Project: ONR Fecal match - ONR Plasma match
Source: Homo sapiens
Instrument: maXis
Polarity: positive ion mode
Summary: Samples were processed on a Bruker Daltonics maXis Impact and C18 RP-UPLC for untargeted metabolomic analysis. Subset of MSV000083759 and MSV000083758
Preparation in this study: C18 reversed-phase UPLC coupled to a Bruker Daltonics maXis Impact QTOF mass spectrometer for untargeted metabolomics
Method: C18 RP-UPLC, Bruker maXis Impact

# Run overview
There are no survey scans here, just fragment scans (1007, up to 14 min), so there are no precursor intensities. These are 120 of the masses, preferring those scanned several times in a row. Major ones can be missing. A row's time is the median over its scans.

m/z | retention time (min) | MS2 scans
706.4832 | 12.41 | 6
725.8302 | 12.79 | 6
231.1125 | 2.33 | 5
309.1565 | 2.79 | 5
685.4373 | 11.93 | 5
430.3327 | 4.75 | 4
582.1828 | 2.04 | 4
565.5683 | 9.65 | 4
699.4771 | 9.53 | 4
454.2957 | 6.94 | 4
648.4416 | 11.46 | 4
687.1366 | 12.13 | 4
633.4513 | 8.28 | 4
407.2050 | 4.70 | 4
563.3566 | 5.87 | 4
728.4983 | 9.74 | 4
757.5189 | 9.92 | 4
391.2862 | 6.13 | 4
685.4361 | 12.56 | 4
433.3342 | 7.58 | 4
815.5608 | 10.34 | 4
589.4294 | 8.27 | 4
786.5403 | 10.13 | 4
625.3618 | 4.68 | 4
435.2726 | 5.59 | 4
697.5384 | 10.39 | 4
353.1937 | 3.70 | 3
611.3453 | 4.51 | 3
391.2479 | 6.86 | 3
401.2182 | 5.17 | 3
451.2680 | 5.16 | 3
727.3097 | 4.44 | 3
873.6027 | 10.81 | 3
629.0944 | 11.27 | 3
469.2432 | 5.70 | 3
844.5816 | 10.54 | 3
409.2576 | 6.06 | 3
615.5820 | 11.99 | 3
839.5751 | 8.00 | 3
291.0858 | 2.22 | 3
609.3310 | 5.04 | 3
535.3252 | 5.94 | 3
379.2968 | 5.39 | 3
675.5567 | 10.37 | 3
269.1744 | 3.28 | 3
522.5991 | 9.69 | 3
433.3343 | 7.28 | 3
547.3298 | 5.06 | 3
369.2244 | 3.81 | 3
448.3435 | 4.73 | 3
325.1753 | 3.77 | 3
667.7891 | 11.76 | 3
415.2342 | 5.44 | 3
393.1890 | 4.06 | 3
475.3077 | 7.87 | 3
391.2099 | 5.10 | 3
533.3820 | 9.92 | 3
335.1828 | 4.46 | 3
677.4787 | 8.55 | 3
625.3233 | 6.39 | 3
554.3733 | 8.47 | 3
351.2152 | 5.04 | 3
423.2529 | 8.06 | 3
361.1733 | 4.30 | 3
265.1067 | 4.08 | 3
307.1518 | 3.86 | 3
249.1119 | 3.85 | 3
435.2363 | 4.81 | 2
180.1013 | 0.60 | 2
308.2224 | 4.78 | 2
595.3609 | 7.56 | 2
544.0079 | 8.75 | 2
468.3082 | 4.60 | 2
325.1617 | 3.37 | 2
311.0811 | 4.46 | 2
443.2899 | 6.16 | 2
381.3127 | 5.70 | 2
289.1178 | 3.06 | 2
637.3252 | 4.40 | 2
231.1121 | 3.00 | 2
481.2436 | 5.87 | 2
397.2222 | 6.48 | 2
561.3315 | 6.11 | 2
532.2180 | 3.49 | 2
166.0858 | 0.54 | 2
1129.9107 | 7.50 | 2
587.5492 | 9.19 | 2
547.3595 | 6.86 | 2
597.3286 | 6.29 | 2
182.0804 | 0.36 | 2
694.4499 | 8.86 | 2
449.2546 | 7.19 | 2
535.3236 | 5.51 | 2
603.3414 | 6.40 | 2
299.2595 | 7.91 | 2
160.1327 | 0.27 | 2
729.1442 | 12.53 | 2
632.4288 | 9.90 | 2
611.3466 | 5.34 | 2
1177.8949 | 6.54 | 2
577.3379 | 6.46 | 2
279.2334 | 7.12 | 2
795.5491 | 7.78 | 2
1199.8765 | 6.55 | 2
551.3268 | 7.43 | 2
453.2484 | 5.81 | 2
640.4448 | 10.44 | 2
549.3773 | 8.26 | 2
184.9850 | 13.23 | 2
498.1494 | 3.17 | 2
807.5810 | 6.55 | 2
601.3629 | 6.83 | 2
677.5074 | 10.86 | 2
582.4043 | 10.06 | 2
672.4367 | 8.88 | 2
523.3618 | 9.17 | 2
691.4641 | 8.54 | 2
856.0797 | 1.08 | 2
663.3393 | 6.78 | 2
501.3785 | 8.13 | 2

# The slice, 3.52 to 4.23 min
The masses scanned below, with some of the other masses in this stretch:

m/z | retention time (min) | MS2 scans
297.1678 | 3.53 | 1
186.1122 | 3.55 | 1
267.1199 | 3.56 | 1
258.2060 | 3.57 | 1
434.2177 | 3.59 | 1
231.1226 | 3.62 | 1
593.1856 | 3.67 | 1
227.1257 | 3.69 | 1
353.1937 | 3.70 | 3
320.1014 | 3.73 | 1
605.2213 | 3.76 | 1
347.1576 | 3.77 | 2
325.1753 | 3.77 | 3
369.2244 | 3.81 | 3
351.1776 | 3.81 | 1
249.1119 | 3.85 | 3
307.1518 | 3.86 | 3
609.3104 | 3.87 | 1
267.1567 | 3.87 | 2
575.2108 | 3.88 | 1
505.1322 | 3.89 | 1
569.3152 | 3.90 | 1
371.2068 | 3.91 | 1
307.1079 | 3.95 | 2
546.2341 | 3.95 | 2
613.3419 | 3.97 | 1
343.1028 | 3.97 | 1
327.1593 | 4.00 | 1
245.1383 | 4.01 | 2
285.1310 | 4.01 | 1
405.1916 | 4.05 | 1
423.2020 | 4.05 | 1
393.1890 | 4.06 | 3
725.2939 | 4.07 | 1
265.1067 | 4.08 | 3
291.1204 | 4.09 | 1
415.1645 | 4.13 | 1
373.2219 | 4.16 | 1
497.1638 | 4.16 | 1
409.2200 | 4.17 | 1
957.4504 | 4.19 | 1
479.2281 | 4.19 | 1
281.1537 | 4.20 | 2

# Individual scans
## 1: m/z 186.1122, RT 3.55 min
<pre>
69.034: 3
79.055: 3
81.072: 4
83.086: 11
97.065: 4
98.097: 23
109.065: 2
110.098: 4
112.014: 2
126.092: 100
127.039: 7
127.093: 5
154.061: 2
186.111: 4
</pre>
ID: Likely formula C9H15NO3 ([M+H]+, ion C9H16NO3+).
Peak formulas, by exact mass:
81.072 = C6H9+
83.086 = C6H11+
98.097 = C6H12N+ (C3H4O3 lost)
126.092 = C7H12NO+ (C2H4O2 lost)
127.039 = C6H7O3+ (C3H9N lost)
186.111 = C9H16NO3+ (precursor)

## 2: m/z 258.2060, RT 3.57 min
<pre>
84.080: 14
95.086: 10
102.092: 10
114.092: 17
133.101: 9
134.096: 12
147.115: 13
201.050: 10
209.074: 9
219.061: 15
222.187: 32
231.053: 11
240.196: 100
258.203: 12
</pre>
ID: Best ion formula, uncertain: C14H28NO3+.
Peak formulas, by exact mass:
84.080 = C5H10N+
95.086 = C7H11+
102.092 = C5H12NO+
114.092 = C6H12NO+
133.101 = C10H13+
134.096 = C9H12N+
222.187 = C14H24NO+ (2 H2O lost)
240.196 = C14H26NO2+ (H2O lost)

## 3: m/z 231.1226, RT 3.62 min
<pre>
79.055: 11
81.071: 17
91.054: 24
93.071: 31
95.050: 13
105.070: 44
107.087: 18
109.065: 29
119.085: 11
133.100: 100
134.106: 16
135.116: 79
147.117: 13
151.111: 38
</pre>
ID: Best ion formula, uncertain: C11H19O5+. A better scan would help confirm this.
Candidates for C11H18O5 [M+H]+, with the chance of each:
8-(oxiran-2-ylmethoxy)-8-oxooctanoic acid, O=C(O)CCCCCCC(=O)OCC1CO1: 0.08
something else: 0.92
Peak formulas, by exact mass:
79.055 = C6H7+
81.071 = C6H9+
91.054 = C7H7+
93.071 = C7H9+
95.050 = C6H7O+
105.070 = C8H9+
107.087 = C8H11+
109.065 = C7H9O+
119.085 = C9H11+
133.100 = C10H13+
135.116 = C10H15+ (CH4O5 lost)
151.111 = C10H15O+ (CH4O4 lost)

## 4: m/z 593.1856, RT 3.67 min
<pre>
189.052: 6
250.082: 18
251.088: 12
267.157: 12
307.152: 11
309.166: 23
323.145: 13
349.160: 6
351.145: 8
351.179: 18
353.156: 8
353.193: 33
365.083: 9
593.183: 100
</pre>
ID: Candidate ion formulas, none certain: C26H34NaO14+ 0.22; C35H29O9+ 0.17.

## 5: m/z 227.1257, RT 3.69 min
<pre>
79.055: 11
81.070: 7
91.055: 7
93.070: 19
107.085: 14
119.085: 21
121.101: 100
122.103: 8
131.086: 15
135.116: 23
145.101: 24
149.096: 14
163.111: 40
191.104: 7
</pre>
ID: Likely formula C12H18O4 ([M+H]+, ion C12H19O4+).
Candidates for C12H18O4 [M+H]+, with the chance of each:
12-hydroxyjasmonic acid, O=C(O)CC1CCC(=O)C1CC=CCCO: 0.16
5-[4-(5-oxooxolan-2-yl)butyl]oxolan-2-one, O=C1CCC(CCCCC2CCC(=O)O2)O1: 0.10
3-(2-oxo-1-oxaspiro[4.5]decan-4-yl)propanoic acid, O=C(O)CCC1CC(=O)OC12CCCCC2: 0.03
something else: 0.71
Peak formulas, by exact mass:
79.055 = C6H7+
81.070 = C6H9+
91.055 = C7H7+
93.070 = C7H9+
107.085 = C8H11+
119.085 = C9H11+
121.101 = C9H13+
131.086 = C10H11+
135.116 = C10H15+ (C2H4O4 lost)
145.101 = C11H13+
149.096 = C10H13O+ (C2H6O3 lost)
163.111 = C11H15O+ (CH2O2 + H2O lost)

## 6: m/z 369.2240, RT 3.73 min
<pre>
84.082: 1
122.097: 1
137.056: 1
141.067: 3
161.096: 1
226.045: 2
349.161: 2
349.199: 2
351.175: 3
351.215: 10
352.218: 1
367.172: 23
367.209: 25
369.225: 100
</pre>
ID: Likely formula C18H34O6 ([M+Na]+, ion C18H34NaO6+).

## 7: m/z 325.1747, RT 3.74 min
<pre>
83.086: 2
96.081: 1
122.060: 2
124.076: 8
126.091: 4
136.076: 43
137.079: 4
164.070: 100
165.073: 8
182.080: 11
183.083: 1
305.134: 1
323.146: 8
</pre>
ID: Best ion formula, uncertain: C16H25N2O5+. This spectrum alone may not be enough to confirm it.
Peak formulas, by exact mass:
124.076 = C7H10NO+
136.076 = C8H10NO+
164.070 = C9H10NO2+
182.080 = C9H12NO3+

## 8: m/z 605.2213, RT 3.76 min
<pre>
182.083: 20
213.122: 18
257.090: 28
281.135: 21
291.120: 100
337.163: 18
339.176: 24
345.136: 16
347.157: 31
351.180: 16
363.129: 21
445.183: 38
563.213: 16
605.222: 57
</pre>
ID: Tentatively Lyoniresinol 9'-glucoside, COc1cc(C2c3c(cc(OC)c(O)c3OC)CC(CO)C2COC2OC(CO)C(O)C(O)C2O)cc(OC)c1O or a related isomer (C28H38O13, [M+Na]+). A better scan would help confirm this.
Peak formulas, by exact mass:
257.090 = C8H17O9+
347.157 = C12H27O11+
605.222 = C28H38NaO13+ (precursor)

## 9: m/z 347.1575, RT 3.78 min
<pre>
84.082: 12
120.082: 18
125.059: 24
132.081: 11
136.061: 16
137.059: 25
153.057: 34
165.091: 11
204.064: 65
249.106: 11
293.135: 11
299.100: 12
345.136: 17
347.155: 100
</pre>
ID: Fragments with one fitting formula: 84.082 C5H10N+. Possible markers: 84.082 (lysine or pipecolate immonium).

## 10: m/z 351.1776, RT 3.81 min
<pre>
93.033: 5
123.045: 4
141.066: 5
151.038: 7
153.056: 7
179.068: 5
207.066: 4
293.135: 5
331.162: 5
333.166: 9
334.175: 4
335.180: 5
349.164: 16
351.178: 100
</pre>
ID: Best ion formula, uncertain: C17H28NaO6+. This spectrum alone may not be enough to confirm it.
Peak formulas, by exact mass:
123.045 = C7H7O2+
153.056 = C8H9O3+
179.068 = C8H12NaO3+
207.066 = C9H12NaO4+
293.135 = C14H22NaO5+ (C3H6O lost)
333.166 = C17H26NaO5+ (H2O lost)
351.178 = C17H28NaO6+ (precursor)

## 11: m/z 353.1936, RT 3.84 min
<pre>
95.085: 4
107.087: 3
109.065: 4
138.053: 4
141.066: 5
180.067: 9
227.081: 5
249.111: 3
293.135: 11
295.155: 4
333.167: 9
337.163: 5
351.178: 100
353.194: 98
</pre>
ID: No annotation.

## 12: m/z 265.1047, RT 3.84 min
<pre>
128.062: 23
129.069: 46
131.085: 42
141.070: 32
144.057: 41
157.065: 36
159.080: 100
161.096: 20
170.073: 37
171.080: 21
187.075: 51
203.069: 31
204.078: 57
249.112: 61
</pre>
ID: Candidate ion formulas, none certain: C12H16F3O3+ 0.13.

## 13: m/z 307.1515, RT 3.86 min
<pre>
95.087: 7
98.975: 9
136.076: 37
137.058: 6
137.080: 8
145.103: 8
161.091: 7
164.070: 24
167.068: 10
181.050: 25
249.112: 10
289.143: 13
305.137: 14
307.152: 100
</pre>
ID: Best ion formula, uncertain: C15H24NaO5+. A better scan would help confirm this.
Peak formulas, by exact mass:
95.087 = C7H11+
145.103 = C11H13+
167.068 = C7H12NaO3+
181.050 = C9H9O4+
289.143 = C15H22NaO4+ (H2O lost)
307.152 = C15H24NaO5+ (precursor)

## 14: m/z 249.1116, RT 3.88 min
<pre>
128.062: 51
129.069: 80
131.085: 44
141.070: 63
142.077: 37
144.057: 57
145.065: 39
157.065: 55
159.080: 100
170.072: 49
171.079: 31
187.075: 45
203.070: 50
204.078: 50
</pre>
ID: The ion is C14H17O4+.
Peak formulas, by exact mass:
129.069 = C10H9+
131.085 = C10H11+
141.070 = C11H9+
145.065 = C10H9O+
157.065 = C11H9O+ (C3H8O3 lost)
159.080 = C11H11O+ (C3H6O3 lost)
171.079 = C12H11O+ (C2H6O3 lost)
187.075 = C12H11O2+ (C2H6O2 lost)
203.070 = C12H11O3+ (C2H6O lost)

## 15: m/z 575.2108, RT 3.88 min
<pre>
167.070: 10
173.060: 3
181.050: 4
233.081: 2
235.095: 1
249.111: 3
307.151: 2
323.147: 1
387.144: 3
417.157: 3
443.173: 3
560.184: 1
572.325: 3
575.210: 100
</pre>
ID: Best ion formula, uncertain: C27H36NaO12+.
Candidates for C27H36O12 [M+Na]+, with the chance of each:
Lyoniside, COc1cc(C2c3c(cc(OC)c(O)c3OC)CC(CO)C2COC2OCC(O)C(O)C2O)cc(OC)c1O: 0.23
something else: 0.77
Peak formulas, by exact mass:
173.060 = C11H9O2+
575.210 = C27H36NaO12+ (precursor)

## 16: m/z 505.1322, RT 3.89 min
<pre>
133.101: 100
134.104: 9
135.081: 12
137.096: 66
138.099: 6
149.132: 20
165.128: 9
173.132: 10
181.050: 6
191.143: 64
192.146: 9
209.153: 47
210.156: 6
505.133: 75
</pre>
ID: Best ion formula, uncertain: C22H26NaO12+.
Candidates for C22H26O12 [M+Na]+, with the chance of each:
4-Hydroxy-2-methoxyphenol 1-O-(6-O-syringoyl)glucoside, COc1cc(O)ccc1OC1OC(COC(=O)c2cc(OC)c(O)c(OC)c2)C(O)C(O)C1O: 0.07
COc1cc(OC2OC(COC(=O)c3cc(OC)c(O)c(OC)c3)C(O)C(O)C2O)ccc1O: 0.04
something else: 0.89
Peak formulas, by exact mass:
135.081 = C9H11O+
165.128 = C11H17O+
505.133 = C22H26NaO12+ (precursor)

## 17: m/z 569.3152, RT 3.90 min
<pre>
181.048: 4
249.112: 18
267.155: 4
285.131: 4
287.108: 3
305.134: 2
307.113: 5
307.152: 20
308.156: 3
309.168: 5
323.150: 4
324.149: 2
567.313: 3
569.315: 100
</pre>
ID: Tentatively dodecaethylene glycol, OCCOCCOCCOCCOCCOCCOCCOCCOCCOCCOCCOCCO (C24H50O13, [M+Na]+). Another ion of the same compound would help confirm this.

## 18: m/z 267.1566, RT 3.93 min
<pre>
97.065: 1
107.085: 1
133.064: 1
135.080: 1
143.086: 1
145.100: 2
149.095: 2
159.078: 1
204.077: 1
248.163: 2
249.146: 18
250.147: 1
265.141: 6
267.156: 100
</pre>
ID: Tentatively Brassylic acid, O=C(O)CCCCCCCCCCCC(=O)O or a related isomer (C13H24O4, [M+Na]+). A better scan would help confirm this.
Candidates for C13H24O4 [M+Na]+, with the chance of each:
Brassylic acid, O=C(O)CCCCCCCCCCCC(=O)O: 0.36
7-Megastigmene-3,5,6,9-tetraol, CC(O)C=CC1(O)C(C)(C)CC(O)CC1(C)O: 0.03
something else: 0.61
Peak formulas, by exact mass:
97.065 = C6H9O+
135.080 = C9H11O+
143.086 = C11H11+
249.146 = C13H22NaO3+ (H2O lost)
267.156 = C13H24NaO4+ (precursor)

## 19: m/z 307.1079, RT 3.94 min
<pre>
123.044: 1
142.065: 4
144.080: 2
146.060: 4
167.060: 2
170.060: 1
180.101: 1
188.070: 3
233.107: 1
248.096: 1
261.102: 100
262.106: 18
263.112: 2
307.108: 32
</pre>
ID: Likely formula C18H14N2O3 ([M+H]+, ion C18H15N2O3+).
Peak formulas, by exact mass:
261.102 = C17H13N2O+ (CH2O2 lost)
307.108 = C18H15N2O3+ (precursor)

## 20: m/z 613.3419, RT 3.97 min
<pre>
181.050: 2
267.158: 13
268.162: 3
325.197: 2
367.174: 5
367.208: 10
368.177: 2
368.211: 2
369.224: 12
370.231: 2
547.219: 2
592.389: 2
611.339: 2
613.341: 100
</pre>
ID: Best ion formula, uncertain: C26H54NaO14+. Another ion of the same compound would help confirm this.

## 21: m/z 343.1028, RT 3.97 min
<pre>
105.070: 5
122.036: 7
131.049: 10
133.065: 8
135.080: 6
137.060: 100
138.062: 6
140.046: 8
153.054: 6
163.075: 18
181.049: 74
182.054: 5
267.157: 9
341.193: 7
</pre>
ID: The ion is C15H19O9+.
Peak formulas, by exact mass:
105.070 = C8H9+
131.049 = C9H7O+
133.065 = C9H9O+
135.080 = C9H11O+
137.060 = C8H9O2+
153.054 = C8H9O3+
163.075 = C10H11O2+
181.049 = C9H9O4+

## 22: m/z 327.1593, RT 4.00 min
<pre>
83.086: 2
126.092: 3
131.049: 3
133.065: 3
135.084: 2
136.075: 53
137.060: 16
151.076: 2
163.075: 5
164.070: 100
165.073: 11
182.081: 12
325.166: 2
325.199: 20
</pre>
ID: The ion is C20H23O4+. A better scan would help confirm this. Much of the strong signal is not assigned to this ion.

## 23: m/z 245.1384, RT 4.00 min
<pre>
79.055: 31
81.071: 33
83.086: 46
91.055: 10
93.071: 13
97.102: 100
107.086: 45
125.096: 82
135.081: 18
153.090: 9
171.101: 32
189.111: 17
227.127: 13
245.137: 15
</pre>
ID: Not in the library, but it fragments like Azelaic acid (O=C(O)CCCCCCCC(=O)O) offset by +56.0262 = +C3H4O. That gives C12H20O5 ([M+H]+). Treat the relationship as a lead only.
Peak formulas, by exact mass:
79.055 = C6H7+
81.071 = C6H9+
83.086 = C6H11+
91.055 = C7H7+
93.071 = C7H9+
97.102 = C7H13+
107.086 = C8H11+
125.096 = C8H13O+
135.081 = C9H11O+
153.090 = C9H13O2+ (C3H8O3 lost)
171.101 = C9H15O3+ (C3H6O2 lost)
189.111 = C9H17O4+ (C3H4O lost)
227.127 = C12H19O4+ (H2O lost)
245.137 = C12H21O5+ (precursor)

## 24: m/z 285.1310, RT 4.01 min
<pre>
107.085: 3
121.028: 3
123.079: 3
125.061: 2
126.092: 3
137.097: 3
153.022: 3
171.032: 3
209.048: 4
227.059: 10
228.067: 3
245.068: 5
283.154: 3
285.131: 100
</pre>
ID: Losses from the precursor: C6H10O5 to 123.079.

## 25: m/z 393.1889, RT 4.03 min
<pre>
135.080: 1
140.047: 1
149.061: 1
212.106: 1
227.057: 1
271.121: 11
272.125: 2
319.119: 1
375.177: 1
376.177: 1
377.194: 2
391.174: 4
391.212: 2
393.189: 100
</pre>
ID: Candidate ion formulas, none certain: C16H29N2O9+ 0.43. Losses from the precursor: H2O to 375.177.

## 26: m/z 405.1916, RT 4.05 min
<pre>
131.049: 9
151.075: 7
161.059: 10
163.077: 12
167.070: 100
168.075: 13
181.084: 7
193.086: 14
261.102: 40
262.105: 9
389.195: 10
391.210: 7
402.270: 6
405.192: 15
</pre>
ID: Likely formula C22H28O7 ([M+H]+, ion C22H29O7+).
Candidates for C22H28O7 [M+H]+, with the chance of each:
COc1cc(CCC(=O)CC(O)CCc2cc(OC)c(O)c(OC)c2)ccc1O: 0.15
something else: 0.85
Peak formulas, by exact mass:
131.049 = C9H7O+
151.075 = C9H11O2+
161.059 = C10H9O2+
163.077 = C10H11O2+
167.070 = C9H11O3+
181.084 = C10H13O3+
193.086 = C11H13O3+
405.192 = C22H29O7+ (precursor)

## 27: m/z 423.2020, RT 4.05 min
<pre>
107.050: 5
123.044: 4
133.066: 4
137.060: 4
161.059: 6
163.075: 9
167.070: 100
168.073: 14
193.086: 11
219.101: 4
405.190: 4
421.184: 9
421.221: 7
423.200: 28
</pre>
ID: Tentatively 5,5'-Dimethoxysecoisolariciresinol, COc1cc(CC(CO)C(CO)Cc2cc(OC)c(O)c(OC)c2)cc(OC)c1O (C22H30O8, [M+H]+). Likely class: Dibenzylbutane lignans.
Candidates for C22H30O8 [M+H]+, with the chance of each:
5,5'-Dimethoxysecoisolariciresinol, COc1cc(CC(CO)C(CO)Cc2cc(OC)c(O)c(OC)c2)cc(OC)c1O: 0.53
COc1cc(CC(O)C(O)CC(O)CCc2cc(OC)c(O)c(OC)c2)ccc1O: 0.04
something else: 0.43
Peak formulas, by exact mass:
107.050 = C7H7O+
123.044 = C7H7O2+
133.066 = C9H9O+
137.060 = C8H9O2+
161.059 = C10H9O2+
163.075 = C10H11O2+
167.070 = C9H11O3+
193.086 = C11H13O3+
219.101 = C13H15O3+
405.190 = C22H29O7+ (H2O lost)
423.200 = C22H31O8+ (precursor)

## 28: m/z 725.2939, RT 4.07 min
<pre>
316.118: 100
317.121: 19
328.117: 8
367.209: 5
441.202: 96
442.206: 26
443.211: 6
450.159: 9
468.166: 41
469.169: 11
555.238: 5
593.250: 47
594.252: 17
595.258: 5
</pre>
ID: Best ion formula, uncertain: C37H45N2O13+.
Peak formulas, by exact mass:
316.118 = C17H18NO5+
328.117 = C18H18NO5+
468.166 = C25H26NO8+
593.250 = C32H37N2O9+

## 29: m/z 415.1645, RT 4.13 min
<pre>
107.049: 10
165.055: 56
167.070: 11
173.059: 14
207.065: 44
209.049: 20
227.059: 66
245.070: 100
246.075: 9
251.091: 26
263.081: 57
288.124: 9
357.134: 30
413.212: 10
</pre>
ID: Probably not a sample metabolite as such: calcium adduct ion, CaC18H31O8+.

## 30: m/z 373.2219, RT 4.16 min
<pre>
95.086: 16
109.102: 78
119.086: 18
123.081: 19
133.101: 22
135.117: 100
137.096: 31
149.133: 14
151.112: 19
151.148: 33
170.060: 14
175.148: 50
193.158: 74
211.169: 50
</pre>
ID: Likely formula C19H32O7 ([M+H]+, ion C19H33O7+). Likely class: Fatty Acyls.
Candidates for C19H32O7 [M+H]+, with the chance of each:
CC1=CC(=O)CC(C)(C)C1CCC(C)OC1OC(CO)C(O)C(O)C1O: 0.12
something else: 0.88
Peak formulas, by exact mass:
95.086 = C7H11+
109.102 = C8H13+
119.086 = C9H11+
123.081 = C8H11O+
133.101 = C10H13+
135.117 = C10H15+
137.096 = C9H13O+
149.133 = C11H17+
151.112 = C10H15O+
151.148 = C11H19+
175.148 = C13H19+
193.158 = C13H21O+
211.169 = C13H23O2+

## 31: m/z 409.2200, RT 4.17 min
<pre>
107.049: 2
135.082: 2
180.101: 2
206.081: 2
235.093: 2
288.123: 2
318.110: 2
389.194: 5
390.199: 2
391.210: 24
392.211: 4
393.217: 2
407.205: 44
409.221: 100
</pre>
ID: Candidate ion formulas, none certain: C17H33N2O9+ 0.48; C20H34NaO7+ 0.39. Losses from the precursor: H2O to 391.210.

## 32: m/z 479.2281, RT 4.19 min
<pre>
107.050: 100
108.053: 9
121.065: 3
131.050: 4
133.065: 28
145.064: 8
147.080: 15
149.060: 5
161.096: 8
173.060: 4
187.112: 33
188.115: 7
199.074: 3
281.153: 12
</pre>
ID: Tentatively OCC1OC(OC(CCc2ccc(O)cc2)CC(O)CCc2ccc(O)cc2)C(O)C(O)C1O or a related isomer (C25H34O9, [M+H]+).
Peak formulas, by exact mass:
107.050 = C7H7O+
133.065 = C9H9O+
145.064 = C10H9O+
147.080 = C10H11O+
149.060 = C9H9O2+
161.096 = C11H13O+
187.112 = C13H15O+
281.153 = C19H21O2+

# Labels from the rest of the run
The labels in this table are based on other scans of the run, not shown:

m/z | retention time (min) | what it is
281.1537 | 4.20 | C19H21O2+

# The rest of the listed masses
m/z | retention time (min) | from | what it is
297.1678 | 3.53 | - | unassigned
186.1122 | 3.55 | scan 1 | probably C9H15NO3 [M+H]+
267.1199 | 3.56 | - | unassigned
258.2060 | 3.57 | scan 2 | tentatively C14H28NO3+
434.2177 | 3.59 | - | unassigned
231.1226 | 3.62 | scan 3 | tentatively C11H19O5+
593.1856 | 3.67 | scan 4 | unassigned
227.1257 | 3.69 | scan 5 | probably C12H18O4 [M+H]+
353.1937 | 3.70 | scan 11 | unassigned
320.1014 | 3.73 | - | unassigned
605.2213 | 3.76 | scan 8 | tentatively Lyoniresinol 9'-glucoside or an isomer, C28H38O13 [M+Na]+
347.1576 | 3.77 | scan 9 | unassigned
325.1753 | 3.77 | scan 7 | tentatively C16H25N2O5+
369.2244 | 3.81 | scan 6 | probably C18H34O6 [M+Na]+
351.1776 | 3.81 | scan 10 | tentatively C17H28NaO6+
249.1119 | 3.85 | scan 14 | C14H17O4+
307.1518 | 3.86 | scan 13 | tentatively C15H24NaO5+
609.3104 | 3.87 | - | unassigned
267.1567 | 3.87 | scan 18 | tentatively Brassylic acid or an isomer, C13H24O4 [M+Na]+, usually a lab contaminant
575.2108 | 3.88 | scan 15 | tentatively C27H36NaO12+
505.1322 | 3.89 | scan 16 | tentatively C22H26NaO12+
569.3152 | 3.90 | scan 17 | tentatively dodecaethylene glycol, C24H50O13 [M+Na]+, usually a lab contaminant
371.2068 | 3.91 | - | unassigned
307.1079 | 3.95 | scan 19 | probably C18H14N2O3 [M+H]+
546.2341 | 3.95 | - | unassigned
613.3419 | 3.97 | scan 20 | tentatively C26H54NaO14+
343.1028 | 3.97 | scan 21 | C15H19O9+
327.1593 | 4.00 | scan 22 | probably C20H23O4+ (the spectrum may be mixed)
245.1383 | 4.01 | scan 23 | probably C12H20O5 [M+H]+
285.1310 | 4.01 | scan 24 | unassigned
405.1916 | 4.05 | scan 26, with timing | probably [M+H-H2O]+ of the molecule that gives 423.2020 (tentatively 5,5'-Dimethoxysecoisolariciresinol)
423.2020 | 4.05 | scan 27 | tentatively 5,5'-Dimethoxysecoisolariciresinol, C22H30O8 [M+H]+
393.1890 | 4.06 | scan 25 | unassigned
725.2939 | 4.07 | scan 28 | tentatively C37H45N2O13+
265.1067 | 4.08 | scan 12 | unassigned
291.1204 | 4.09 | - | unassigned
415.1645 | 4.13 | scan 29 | probably a calcium adduct ion
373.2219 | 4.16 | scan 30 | probably C19H32O7 [M+H]+
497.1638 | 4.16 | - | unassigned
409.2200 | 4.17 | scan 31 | unassigned
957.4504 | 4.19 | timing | probably [2M+H]+ of the molecule that gives 479.2281 (C25H34O9)
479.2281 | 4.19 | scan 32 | tentatively OCC1OC(OC(CCc2ccc(O)cc2)CC(O)CCc2ccc(O)cc2)C(O)C(O)C1O or an isomer, C25H34O9 [M+H]+

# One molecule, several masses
- At 4.05 min, 2 masses probably come from one molecule, tentatively 5,5'-Dimethoxysecoisolariciresinol (C22H30O8): 423.2020 [M+H]+ and 405.1916 [M+H-H2O]+.
- At 4.19 min, 2 masses probably come from one molecule, tentatively OCC1OC(OC(CCc2ccc(O)cc2)CC(O)CCc2ccc(O)cc2)C(O)C(O)C1O or an isomer (C25H34O9): 479.2281 [M+H]+ and 957.4504 [2M+H]+.